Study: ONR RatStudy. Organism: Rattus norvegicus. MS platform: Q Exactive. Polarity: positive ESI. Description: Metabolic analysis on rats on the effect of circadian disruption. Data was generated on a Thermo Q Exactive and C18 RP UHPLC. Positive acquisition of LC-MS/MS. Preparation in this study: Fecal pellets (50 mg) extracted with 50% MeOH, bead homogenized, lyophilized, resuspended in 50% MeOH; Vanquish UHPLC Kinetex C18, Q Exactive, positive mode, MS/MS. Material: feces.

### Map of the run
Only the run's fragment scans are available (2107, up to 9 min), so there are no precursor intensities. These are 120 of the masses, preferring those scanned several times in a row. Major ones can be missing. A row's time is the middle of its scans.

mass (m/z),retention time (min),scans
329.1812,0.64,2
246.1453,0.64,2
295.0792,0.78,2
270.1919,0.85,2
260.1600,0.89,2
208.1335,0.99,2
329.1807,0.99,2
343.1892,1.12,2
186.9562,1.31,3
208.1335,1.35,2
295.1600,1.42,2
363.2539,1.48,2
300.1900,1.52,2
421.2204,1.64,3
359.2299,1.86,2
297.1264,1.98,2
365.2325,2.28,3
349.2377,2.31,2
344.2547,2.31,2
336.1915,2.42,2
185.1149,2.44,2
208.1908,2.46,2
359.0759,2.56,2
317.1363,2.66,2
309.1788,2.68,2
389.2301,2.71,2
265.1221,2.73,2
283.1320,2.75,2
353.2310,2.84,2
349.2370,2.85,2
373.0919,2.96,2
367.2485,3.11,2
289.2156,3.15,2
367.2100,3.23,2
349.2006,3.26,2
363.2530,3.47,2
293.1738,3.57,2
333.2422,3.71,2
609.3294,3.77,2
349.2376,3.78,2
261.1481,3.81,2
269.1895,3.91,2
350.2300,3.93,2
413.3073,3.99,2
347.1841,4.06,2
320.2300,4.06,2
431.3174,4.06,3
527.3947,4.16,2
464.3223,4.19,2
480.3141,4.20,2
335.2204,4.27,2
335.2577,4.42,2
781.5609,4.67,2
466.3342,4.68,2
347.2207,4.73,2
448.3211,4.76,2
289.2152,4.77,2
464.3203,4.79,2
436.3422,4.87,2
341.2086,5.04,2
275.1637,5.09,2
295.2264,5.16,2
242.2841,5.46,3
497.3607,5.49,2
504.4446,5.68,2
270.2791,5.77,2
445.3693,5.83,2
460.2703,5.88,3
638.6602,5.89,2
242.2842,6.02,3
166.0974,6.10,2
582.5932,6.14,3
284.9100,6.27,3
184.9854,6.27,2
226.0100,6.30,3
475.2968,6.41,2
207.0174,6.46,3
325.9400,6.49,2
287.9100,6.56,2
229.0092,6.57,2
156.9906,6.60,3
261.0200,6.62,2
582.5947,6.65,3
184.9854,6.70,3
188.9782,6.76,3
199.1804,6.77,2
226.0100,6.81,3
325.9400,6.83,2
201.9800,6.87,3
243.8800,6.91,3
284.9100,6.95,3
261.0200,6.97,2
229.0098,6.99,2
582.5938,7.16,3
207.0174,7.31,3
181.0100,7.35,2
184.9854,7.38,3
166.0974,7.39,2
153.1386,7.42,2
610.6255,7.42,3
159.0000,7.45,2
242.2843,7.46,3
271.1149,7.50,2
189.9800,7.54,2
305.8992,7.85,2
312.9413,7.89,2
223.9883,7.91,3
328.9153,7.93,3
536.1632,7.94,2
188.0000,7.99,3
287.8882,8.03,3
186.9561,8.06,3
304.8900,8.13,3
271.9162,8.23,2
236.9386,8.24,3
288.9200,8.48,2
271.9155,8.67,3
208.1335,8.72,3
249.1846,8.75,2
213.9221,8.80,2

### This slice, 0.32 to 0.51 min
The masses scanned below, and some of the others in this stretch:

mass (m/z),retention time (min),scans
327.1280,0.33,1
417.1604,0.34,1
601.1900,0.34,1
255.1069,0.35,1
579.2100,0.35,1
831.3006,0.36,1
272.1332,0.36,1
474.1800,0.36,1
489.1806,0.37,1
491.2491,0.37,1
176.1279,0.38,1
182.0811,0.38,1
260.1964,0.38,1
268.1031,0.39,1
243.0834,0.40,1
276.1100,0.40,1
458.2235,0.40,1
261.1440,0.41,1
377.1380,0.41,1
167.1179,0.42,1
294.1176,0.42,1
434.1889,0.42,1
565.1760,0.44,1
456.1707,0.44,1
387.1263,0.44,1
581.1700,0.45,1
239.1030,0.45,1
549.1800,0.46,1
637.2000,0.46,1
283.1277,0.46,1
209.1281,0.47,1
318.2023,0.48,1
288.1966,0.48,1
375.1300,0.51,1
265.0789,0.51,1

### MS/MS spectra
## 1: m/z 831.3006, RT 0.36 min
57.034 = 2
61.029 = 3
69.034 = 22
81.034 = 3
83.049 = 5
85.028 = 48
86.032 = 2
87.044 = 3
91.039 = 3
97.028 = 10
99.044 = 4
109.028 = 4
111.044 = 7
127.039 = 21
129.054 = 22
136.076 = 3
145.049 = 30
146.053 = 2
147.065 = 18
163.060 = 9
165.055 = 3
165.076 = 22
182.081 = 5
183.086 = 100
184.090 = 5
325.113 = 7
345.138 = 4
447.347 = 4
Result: C30H55O26+; most likely C30H54O26 as [M+H]+. No structure assigned.
Peak formulas, by exact mass:
345.138 C12H25O11+
325.113 C12H21O10+
183.086 C6H15O6+
165.076 C6H13O5+
163.060 C6H11O5+
147.065 C6H11O4+
145.049 C6H9O4+
129.054 C6H9O3+
127.039 C6H7O3+
111.044 C6H7O2+
109.028 C6H5O2+
99.044 C5H7O2+
97.028 C5H5O2+
85.028 C4H5O2+
83.049 C5H7O+
69.034 C4H5O+

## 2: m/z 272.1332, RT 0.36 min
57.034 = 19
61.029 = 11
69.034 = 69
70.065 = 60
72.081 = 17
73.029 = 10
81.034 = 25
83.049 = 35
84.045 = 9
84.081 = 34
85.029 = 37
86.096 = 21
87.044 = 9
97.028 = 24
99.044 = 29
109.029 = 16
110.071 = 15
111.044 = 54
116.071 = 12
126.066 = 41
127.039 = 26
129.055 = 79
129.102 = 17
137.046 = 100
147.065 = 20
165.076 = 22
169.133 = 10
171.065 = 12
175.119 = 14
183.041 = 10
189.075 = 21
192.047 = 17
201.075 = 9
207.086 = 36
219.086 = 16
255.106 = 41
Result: Composition C9H22NO8+; not identified further.
Peak formulas, by exact mass:
255.106 C9H19O8+ (loss of NH3)
219.086 C9H15O6+ (loss of 2 H2O + NH3)
207.086 C8H15O6+
201.075 C9H13O5+
189.075 C8H13O5+
171.065 C8H11O4+
165.076 C6H13O5+ (loss of C3H9NO3)
147.065 C6H11O4+
129.055 C6H9O3+
127.039 C6H7O3+
111.044 C6H7O2+
109.029 C6H5O2+
99.044 C5H7O2+
97.028 C5H5O2+
87.044 C4H7O2+
85.029 C4H5O2+
83.049 C5H7O+
81.034 C5H5O+
73.029 C3H5O2+
69.034 C4H5O+
61.029 C2H5O2+
57.034 C3H5O+

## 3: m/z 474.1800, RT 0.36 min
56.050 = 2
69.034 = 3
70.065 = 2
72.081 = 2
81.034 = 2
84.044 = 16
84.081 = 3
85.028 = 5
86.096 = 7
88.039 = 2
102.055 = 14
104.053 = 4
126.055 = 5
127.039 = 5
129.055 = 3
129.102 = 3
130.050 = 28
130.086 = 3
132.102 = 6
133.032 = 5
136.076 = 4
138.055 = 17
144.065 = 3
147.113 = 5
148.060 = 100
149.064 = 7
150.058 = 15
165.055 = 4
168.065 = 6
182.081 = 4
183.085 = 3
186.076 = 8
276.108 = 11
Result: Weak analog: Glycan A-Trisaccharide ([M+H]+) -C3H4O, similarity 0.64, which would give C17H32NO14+. Candidate ion formulas, none certain: C21H32NO9S+, score 0.13. By mass alone: 130.050 C5H8NO3+, 102.055 C4H8NO2+, 86.096 C5H12N+, 84.044 C4H6NO+. Often a marker: 84.044 (glutamate or glutamine fragment); isomers are possible.

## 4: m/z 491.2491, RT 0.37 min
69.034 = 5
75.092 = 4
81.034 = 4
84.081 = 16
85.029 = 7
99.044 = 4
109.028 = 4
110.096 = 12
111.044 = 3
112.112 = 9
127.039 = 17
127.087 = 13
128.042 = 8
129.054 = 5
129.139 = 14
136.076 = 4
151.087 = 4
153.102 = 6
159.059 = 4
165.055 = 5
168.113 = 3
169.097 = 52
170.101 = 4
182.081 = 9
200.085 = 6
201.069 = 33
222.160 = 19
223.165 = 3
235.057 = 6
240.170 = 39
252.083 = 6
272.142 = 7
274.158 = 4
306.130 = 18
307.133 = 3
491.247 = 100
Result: By mass alone: 129.139 C7H17N2+, 112.112 C7H14N+, 110.096 C7H12N+, 85.029 C4H5O2+, 84.081 C5H10N+, 75.092 C3H11N2+. Often a marker: 84.081 (lysine or pipecolate immonium); isomers are possible.

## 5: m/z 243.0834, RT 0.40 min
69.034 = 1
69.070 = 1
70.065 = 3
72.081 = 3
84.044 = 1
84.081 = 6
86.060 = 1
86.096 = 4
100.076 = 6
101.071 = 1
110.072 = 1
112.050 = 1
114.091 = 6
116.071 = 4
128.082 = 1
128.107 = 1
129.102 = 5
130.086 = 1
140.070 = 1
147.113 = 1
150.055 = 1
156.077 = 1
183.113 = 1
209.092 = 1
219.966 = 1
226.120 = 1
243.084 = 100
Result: By mass alone: 101.071 C4H9N2O+, 86.060 C4H8NO+, 84.081 C5H10N+, 84.044 C4H6NO+, 69.070 C5H9+. Often a marker: 84.081 (lysine or pipecolate immonium); isomers are possible.

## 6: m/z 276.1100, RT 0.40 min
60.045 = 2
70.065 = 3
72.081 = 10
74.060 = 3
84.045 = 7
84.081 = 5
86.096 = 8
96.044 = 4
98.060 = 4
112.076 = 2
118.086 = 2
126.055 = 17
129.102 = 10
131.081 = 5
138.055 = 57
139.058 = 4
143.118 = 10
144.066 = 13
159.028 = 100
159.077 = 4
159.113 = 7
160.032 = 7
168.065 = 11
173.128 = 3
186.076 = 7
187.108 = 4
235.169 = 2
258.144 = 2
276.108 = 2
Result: Tentatively N-Acetylmuramic Acid, CC(=O)NC1C(O)OC(CO)C(O)C1OC(C)C(=O)O (C11H19NO8, [M+H-H2O]+). Likely class: Organooxygen compounds.
Structure candidates, most likely first:
0.69 N-Acetylmuramic Acid, CC(=O)NC1C(O)OC(CO)C(O)C1OC(C)C(=O)O as [M+H-H2O]+
0.17 CC(O)=NC1C2OCC(O2)C(O)C1OC(C)C(=O)O as [M+H]+
0.14 none of these
Peak formulas, by exact mass:
276.108 precursor
186.076 C8H12NO4+ (loss of C3H6O3)
168.065 C8H10NO3+ (loss of C3H8O4)
159.028 C6H7O5+ (loss of C5H11NO2)
144.066 C6H10NO3+ (loss of C5H8O4)
138.055 C7H8NO2+ (loss of C4H10O5)
126.055 C6H8NO2+ (loss of C5H10O5)
98.060 C5H8NO+ (loss of C6H10O6)
86.096 C5H12N+ (loss of C6H6O7)
84.081 C5H10N+ (loss of C6H8O7)
84.045 C4H6NO+ (loss of C7H12O6)
72.081 C4H10N+

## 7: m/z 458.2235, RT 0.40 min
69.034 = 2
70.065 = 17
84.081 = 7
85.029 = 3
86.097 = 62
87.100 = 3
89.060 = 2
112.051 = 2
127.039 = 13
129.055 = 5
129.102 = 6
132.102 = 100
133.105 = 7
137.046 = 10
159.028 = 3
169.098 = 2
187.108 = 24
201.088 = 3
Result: By mass alone: 86.097 C5H12N+, 84.081 C5H10N+, 70.065 C4H8N+. Often a marker: 86.097 (leucine or isoleucine immonium), 70.065 (proline immonium); isomers are possible.

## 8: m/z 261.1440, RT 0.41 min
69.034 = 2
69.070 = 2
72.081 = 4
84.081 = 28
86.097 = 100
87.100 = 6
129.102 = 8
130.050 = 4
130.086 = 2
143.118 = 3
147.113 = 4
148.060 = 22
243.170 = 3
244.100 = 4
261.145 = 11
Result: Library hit: Leu-Glu; C11H20N2O5; [M+H]+; CC(C)CC(N)C(=O)NC(CCC(=O)O)C(=O)O. Regioisomers cannot be ruled out by MS2.
Peak formulas, by exact mass:
261.145 precursor
148.060 C5H10NO4+ (loss of C6H11NO)
147.113 C6H15N2O2+ (loss of C5H6O3)
143.118 C7H15N2O+ (loss of C4H6O4)
130.086 C6H12NO2+ (loss of C5H9NO3)
130.050 C5H8NO3+ (loss of C6H13NO2)
129.102 C6H13N2O+ (loss of C5H8O4)
86.097 C5H12N+ (loss of C6H9NO5)
84.081 C5H10N+ (loss of C6H11NO5)
72.081 C4H10N+ (loss of C7H11NO5)
69.070 C5H9+ (loss of C6H12N2O5)

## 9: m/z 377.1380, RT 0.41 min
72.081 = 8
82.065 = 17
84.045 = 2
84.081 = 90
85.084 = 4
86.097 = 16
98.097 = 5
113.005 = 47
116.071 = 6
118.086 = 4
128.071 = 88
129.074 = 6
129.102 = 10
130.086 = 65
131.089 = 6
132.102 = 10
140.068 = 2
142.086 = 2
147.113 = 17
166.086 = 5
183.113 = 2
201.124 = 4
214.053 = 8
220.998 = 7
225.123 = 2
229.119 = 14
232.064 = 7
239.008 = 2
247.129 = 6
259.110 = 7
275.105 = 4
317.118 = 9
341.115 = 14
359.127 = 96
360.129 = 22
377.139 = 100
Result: Candidate ion formulas, none certain: C15H25N2O7S+, score 0.45. Precursor loses H2O to 359.127, 2 H2O to 341.115. By mass alone: 116.071 C5H10NO2+, 86.097 C5H12N+, 84.081 C5H10N+, 82.065 C5H8N+, 72.081 C4H10N+. Often a marker: 86.097 (leucine or isoleucine immonium), 84.081 (lysine or pipecolate immonium); isomers are possible.

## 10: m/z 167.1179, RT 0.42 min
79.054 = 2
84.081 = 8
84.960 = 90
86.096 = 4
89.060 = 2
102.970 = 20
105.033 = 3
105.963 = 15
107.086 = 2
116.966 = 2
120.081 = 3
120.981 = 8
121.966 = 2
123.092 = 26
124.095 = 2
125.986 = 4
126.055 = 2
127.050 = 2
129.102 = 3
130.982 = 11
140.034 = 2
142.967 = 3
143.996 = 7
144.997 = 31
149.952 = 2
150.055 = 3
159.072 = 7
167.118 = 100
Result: Best ion formula, uncertain: C9H15N2O+. A better scan would help confirm this. Much of the strong signal is not assigned to this ion.

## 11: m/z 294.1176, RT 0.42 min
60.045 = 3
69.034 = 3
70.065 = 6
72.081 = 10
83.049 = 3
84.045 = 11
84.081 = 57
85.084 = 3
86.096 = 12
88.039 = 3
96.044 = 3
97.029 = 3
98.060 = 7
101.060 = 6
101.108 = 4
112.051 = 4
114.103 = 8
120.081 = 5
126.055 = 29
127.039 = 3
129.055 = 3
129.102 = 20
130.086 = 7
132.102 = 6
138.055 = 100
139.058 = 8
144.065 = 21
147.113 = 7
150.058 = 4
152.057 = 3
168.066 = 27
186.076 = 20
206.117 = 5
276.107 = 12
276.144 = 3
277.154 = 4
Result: Likely N-Acetylmuramic Acid, CC(=O)NC1C(O)OC(CO)C(O)C1OC(C)C(=O)O or a close isomer (C11H19NO8, [M+H]+). Likely class: Organooxygen compounds.
Structure candidates for C11H19NO8 [M+H]+, most likely first:
0.59 N-Acetylmuramic Acid, CC(=O)NC1C(O)OC(CO)C(O)C1OC(C)C(=O)O
0.41 none of these
Peak formulas, by exact mass:
276.107 C11H18NO7+ (loss of H2O)
186.076 C8H12NO4+ (loss of C3H8O4)
168.066 C8H10NO3+
144.065 C6H10NO3+ (loss of C5H10O5)
138.055 C7H8NO2+
132.102 C6H14NO2+ (loss of C5H6O6)
130.086 C6H12NO2+ (loss of C5H8O6)
126.055 C6H8NO2+ (loss of C5H12O6)
120.081 C8H10N+
101.060 C5H9O2+ (loss of C6H11NO6)
98.060 C5H8NO+ (loss of C6H12O7)
86.096 C5H12N+
84.081 C5H10N+
84.045 C4H6NO+
72.081 C4H10N+
70.065 C4H8N+

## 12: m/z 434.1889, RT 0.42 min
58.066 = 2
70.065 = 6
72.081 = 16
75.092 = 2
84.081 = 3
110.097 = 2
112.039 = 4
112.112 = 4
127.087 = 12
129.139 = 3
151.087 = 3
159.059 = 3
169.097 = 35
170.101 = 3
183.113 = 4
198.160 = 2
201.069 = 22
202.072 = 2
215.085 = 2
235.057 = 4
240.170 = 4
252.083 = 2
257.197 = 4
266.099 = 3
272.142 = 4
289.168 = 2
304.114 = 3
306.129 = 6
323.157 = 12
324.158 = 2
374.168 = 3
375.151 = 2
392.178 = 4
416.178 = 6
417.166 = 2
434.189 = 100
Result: C17H32N5O4S2+; most likely C17H31N5O4S2 as [M+H]+. No structure assigned. Likely class: Carboxylic acids and derivatives.
Peak formulas, by exact mass:
434.189 precursor
416.178 C17H30N5O3S2+ (loss of H2O)
392.178 C15H30N5O3S2+ (loss of C2H2O)
375.151 C15H27N4O3S2+ (loss of C2H5NO)
374.168 C15H28N5O2S2+ (loss of C2H4O2)
323.157 C12H27N4O2S2+ (loss of C5H5NO2)
304.114 C12H22N3O2S2+ (loss of C5H10N2O2)
289.168 C12H25N4O2S+ (loss of C5H7NO2S)
272.142 C12H22N3O2S+ (loss of C5H10N2O2S)
266.099 C9H20N3O2S2+ (loss of C8H12N2O2)
257.197 C12H25N4O2+ (loss of C5H7NO2S2)
240.170 C12H22N3O2+ (loss of C5H10N2O2S2)
198.160 C10H20N3O+
183.113 C9H15N2O2+
169.097 C8H13N2O2+
159.059 C6H11N2OS+
151.087 C8H11N2O+
129.139 C7H17N2+
127.087 C6H11N2O+
112.112 C7H14N+
112.039 C5H6NO2+
110.097 C7H12N+
84.081 C5H10N+
75.092 C3H11N2+
72.081 C4H10N+
70.065 C4H8N+
58.066 C3H8N+

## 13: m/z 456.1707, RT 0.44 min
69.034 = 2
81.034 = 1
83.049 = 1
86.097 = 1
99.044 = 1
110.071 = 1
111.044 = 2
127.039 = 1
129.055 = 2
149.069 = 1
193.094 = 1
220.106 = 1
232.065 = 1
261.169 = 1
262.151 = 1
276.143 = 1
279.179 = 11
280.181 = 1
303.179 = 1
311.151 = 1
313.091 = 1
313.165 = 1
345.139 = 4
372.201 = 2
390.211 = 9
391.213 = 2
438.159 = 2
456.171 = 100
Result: Appears at about the same time as scan 12, and together they fit one molecule, C17H31N5O4S2, as [M+H]+ there and [M+Na]+ here. That would make the ion C17H31N5NaO4S2+.
Peak formulas, by exact mass:
456.171 precursor
438.159 C17H29N5NaO3S2+ (loss of H2O)
390.211 C17H29N5NaO4+ (loss of H2S2)
311.151 C12H24N4NaO2S+ (loss of C5H7NO2S)
279.179 C12H24N4NaO2+ (loss of C5H7NO2S2)
220.106 C9H15N3NaO2+
149.069 C6H10N2NaO+
129.055 C6H9O3+
127.039 C6H7O3+
111.044 C6H7O2+
110.071 C5H8N3+
99.044 C5H7O2+
86.097 C5H12N+
83.049 C5H7O+
81.034 C5H5O+
69.034 C4H5O+

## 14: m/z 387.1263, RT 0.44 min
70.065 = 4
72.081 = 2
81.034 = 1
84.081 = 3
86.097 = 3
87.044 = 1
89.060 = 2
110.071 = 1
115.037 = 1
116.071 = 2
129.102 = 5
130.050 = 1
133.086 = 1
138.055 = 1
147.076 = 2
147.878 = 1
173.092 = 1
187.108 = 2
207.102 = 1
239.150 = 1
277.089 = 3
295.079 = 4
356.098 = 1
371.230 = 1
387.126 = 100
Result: By mass alone: 147.076 C5H11N2O3+, 133.086 C6H13O3+, 130.050 C5H8NO3+, 116.071 C5H10NO2+, 89.060 C4H9O2+, 87.044 C4H7O2+, 86.097 C5H12N+, 84.081 C5H10N+, 72.081 C4H10N+, 70.065 C4H8N+. Often a marker: 89.060 (polyethylene glycol unit), 86.097 (leucine or isoleucine immonium), 84.081 (lysine or pipecolate immonium); isomers are possible.

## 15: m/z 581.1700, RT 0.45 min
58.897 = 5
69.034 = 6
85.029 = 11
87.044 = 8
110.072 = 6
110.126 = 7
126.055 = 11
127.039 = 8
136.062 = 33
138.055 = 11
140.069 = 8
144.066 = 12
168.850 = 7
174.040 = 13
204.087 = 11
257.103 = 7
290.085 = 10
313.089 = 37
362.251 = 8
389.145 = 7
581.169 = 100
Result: Composition C21H34NaO17+; not identified further. This ion alone may not settle the call.

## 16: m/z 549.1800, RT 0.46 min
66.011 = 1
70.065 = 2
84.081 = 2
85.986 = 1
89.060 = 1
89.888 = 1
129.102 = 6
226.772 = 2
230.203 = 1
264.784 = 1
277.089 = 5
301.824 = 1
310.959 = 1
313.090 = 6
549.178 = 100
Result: By mass alone: 89.060 C4H9O2+, 84.081 C5H10N+, 70.065 C4H8N+. Often a marker: 89.060 (polyethylene glycol unit), 84.081 (lysine or pipecolate immonium), 70.065 (proline immonium); isomers are possible.

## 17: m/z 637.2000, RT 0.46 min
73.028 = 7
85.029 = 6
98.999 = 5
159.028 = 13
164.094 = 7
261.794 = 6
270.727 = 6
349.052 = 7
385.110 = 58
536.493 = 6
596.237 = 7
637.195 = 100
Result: By mass alone: 85.029 C4H5O2+, 73.028 C3H5O2+.

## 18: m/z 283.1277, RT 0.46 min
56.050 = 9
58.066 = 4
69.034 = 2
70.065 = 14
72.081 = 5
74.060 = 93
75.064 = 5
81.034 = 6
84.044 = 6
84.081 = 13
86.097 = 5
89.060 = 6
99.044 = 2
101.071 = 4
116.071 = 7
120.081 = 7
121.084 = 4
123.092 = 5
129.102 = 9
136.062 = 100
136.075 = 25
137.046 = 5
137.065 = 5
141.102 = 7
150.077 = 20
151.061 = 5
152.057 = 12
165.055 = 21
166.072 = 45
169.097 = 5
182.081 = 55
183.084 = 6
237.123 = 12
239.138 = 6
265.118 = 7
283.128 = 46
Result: Comes out with scan 8, and the two masses fit one molecule, C11H20N2O5, as [M+H]+ there and [M+Na]+ here. Going by this scan only: Composition C13H19N2O5+; not identified further. Likely class: Carboxylic acids and derivatives.
Peak formulas, by exact mass:
283.128 precursor
265.118 C13H17N2O4+ (loss of H2O)
239.138 C12H19N2O3+ (loss of CO2)
237.123 C12H17N2O3+ (loss of CH2O2)
182.081 C9H12NO3+ (loss of C4H7NO2)
169.097 C8H13N2O2+ (loss of C5H6O3)
166.072 C5H12NO5+ (loss of C8H7N)
165.055 C9H9O3+ (loss of C4H10N2O2)
152.057 C7H8N2O2+•
141.102 C7H13N2O+ (loss of C6H6O4)
136.075 C8H10NO+ (loss of C5H9NO4)
129.102 C6H13N2O+ (loss of C7H6O4)
123.092 C7H11N2+ (loss of C6H8O5)
120.081 C8H10N+ (loss of C5H9NO5)
116.071 C5H10NO2+ (loss of C8H9NO3)
101.071 C4H9N2O+ (loss of C9H10O4)
89.060 C4H9O2+ (loss of C9H10N2O3)
86.097 C5H12N+ (loss of C8H7NO5)
84.081 C5H10N+ (loss of C8H9NO5)
84.044 C4H6NO+ (loss of C9H13NO4)
81.034 C5H5O+
74.060 C3H8NO+
72.081 C4H10N+
70.065 C4H8N+
58.066 C3H8N+
56.050 C3H6N+

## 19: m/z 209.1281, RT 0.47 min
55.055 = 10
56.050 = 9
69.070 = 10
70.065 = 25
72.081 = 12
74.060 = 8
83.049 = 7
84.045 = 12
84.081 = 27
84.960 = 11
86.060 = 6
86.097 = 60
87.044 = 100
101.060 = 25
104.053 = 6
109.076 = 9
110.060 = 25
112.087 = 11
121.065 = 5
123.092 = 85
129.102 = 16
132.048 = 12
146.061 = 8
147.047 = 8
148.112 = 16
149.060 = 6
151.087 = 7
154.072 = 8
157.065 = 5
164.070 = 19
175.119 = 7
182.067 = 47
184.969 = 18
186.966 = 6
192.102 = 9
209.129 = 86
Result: Best ion formula, uncertain: C11H17N2O2+.
Peak formulas, by exact mass:
209.129 precursor
192.102 C11H14NO2+ (loss of NH3)
164.070 C9H10NO2+ (loss of C2H7N)
151.087 C8H11N2O+ (loss of C3H6O)
149.060 C9H9O2+ (loss of C2H8N2)
148.112 C10H14N+ (loss of CH3NO2)
146.061 C9H8NO+
129.102 C6H13N2O+ (loss of C5H4O)
123.092 C7H11N2+ (loss of C4H6O2)
121.065 C8H9O+ (loss of C3H8N2O)
110.060 C6H8NO+ (loss of C5H9NO)
109.076 C6H9N2+ (loss of C5H8O2)
101.060 C5H9O2+ (loss of C6H8N2)
87.044 C4H7O2+ (loss of C7H10N2)
86.097 C5H12N+ (loss of C6H5NO2)
86.060 C4H8NO+ (loss of C7H9NO)
84.081 C5H10N+ (loss of C6H7NO2)
84.045 C4H6NO+ (loss of C7H11NO)
83.049 C5H7O+ (loss of C6H10N2O)
74.060 C3H8NO+ (loss of C8H9NO)
72.081 C4H10N+ (loss of C7H7NO2)
70.065 C4H8N+ (loss of C7H9NO2)
69.070 C5H9+ (loss of C6H8N2O2)
56.050 C3H6N+ (loss of C8H11NO2)
55.055 C4H7+ (loss of C7H10N2O2)

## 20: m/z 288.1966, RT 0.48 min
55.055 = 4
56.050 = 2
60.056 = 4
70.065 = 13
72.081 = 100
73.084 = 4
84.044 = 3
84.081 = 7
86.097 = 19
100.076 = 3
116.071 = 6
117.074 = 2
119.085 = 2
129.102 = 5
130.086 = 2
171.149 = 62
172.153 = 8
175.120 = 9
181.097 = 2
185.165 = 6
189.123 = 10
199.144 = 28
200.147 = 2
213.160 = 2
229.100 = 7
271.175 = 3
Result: By mass alone: 116.071 C5H10NO2+, 86.097 C5H12N+, 84.081 C5H10N+, 72.081 C4H10N+, 70.065 C4H8N+. Often a marker: 86.097 (leucine or isoleucine immonium); isomers are possible.

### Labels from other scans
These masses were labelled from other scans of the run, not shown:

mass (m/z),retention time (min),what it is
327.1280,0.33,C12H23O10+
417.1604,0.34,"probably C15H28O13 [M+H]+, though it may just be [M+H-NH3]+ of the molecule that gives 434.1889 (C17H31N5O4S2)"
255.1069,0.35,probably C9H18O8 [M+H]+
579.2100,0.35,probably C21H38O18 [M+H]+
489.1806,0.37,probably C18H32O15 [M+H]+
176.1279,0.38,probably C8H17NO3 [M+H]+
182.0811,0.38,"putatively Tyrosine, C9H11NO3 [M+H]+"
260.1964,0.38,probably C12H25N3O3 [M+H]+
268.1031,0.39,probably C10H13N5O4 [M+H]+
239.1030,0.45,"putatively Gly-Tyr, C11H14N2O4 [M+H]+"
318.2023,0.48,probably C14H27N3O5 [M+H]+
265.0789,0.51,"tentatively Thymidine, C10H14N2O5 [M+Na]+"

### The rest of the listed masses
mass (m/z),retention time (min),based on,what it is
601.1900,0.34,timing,probably [M+Na]+ of the molecule that gives 579.2100 (C21H38O18)
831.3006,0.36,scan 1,probably C30H54O26 [M+H]+
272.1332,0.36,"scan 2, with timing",probably [M+NH4]+ of the molecule that gives 255.1069 (C9H18O8)
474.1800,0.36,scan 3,no label
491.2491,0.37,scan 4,no label
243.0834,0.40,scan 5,no label
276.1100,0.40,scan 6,"tentatively N-Acetylmuramic Acid, C11H19NO8 [M+H-H2O]+"
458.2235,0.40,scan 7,no label
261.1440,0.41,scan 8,"putatively Leu-Glu or an isomer, C11H20N2O5 [M+H]+"
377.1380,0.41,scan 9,no label
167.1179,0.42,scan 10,tentatively C9H15N2O+ (the spectrum may be mixed)
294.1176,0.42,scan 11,"likely N-Acetylmuramic Acid or an isomer, C11H19NO8 [M+H]+"
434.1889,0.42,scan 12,probably C17H31N5O4S2 [M+H]+
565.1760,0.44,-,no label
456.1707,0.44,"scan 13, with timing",probably [M+Na]+ of the molecule that gives 434.1889 (C17H31N5O4S2)
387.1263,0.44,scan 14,no label
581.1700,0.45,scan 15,probably C21H34NaO17+
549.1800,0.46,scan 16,no label
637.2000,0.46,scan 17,no label
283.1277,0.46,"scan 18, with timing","C13H19N2O5+, though it may just be [M+Na]+ of the molecule that gives 261.1440 (putatively Leu-Glu or an isomer)"
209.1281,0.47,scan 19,tentatively C11H17N2O2+
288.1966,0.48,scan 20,no label
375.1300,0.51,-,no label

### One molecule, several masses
- At 0.35 min, 2 masses probably come from one molecule, C9H18O8: 255.1069 [M+H]+ and 272.1332 [M+NH4]+.
- At 0.35 min, 2 masses probably come from one molecule, C21H38O18: 579.2100 [M+H]+ and 601.1900 [M+Na]+.
- At 0.42 min, 2 masses probably come from one molecule, C17H31N5O4S2: 434.1889 [M+H]+ and 456.1707 [M+Na]+.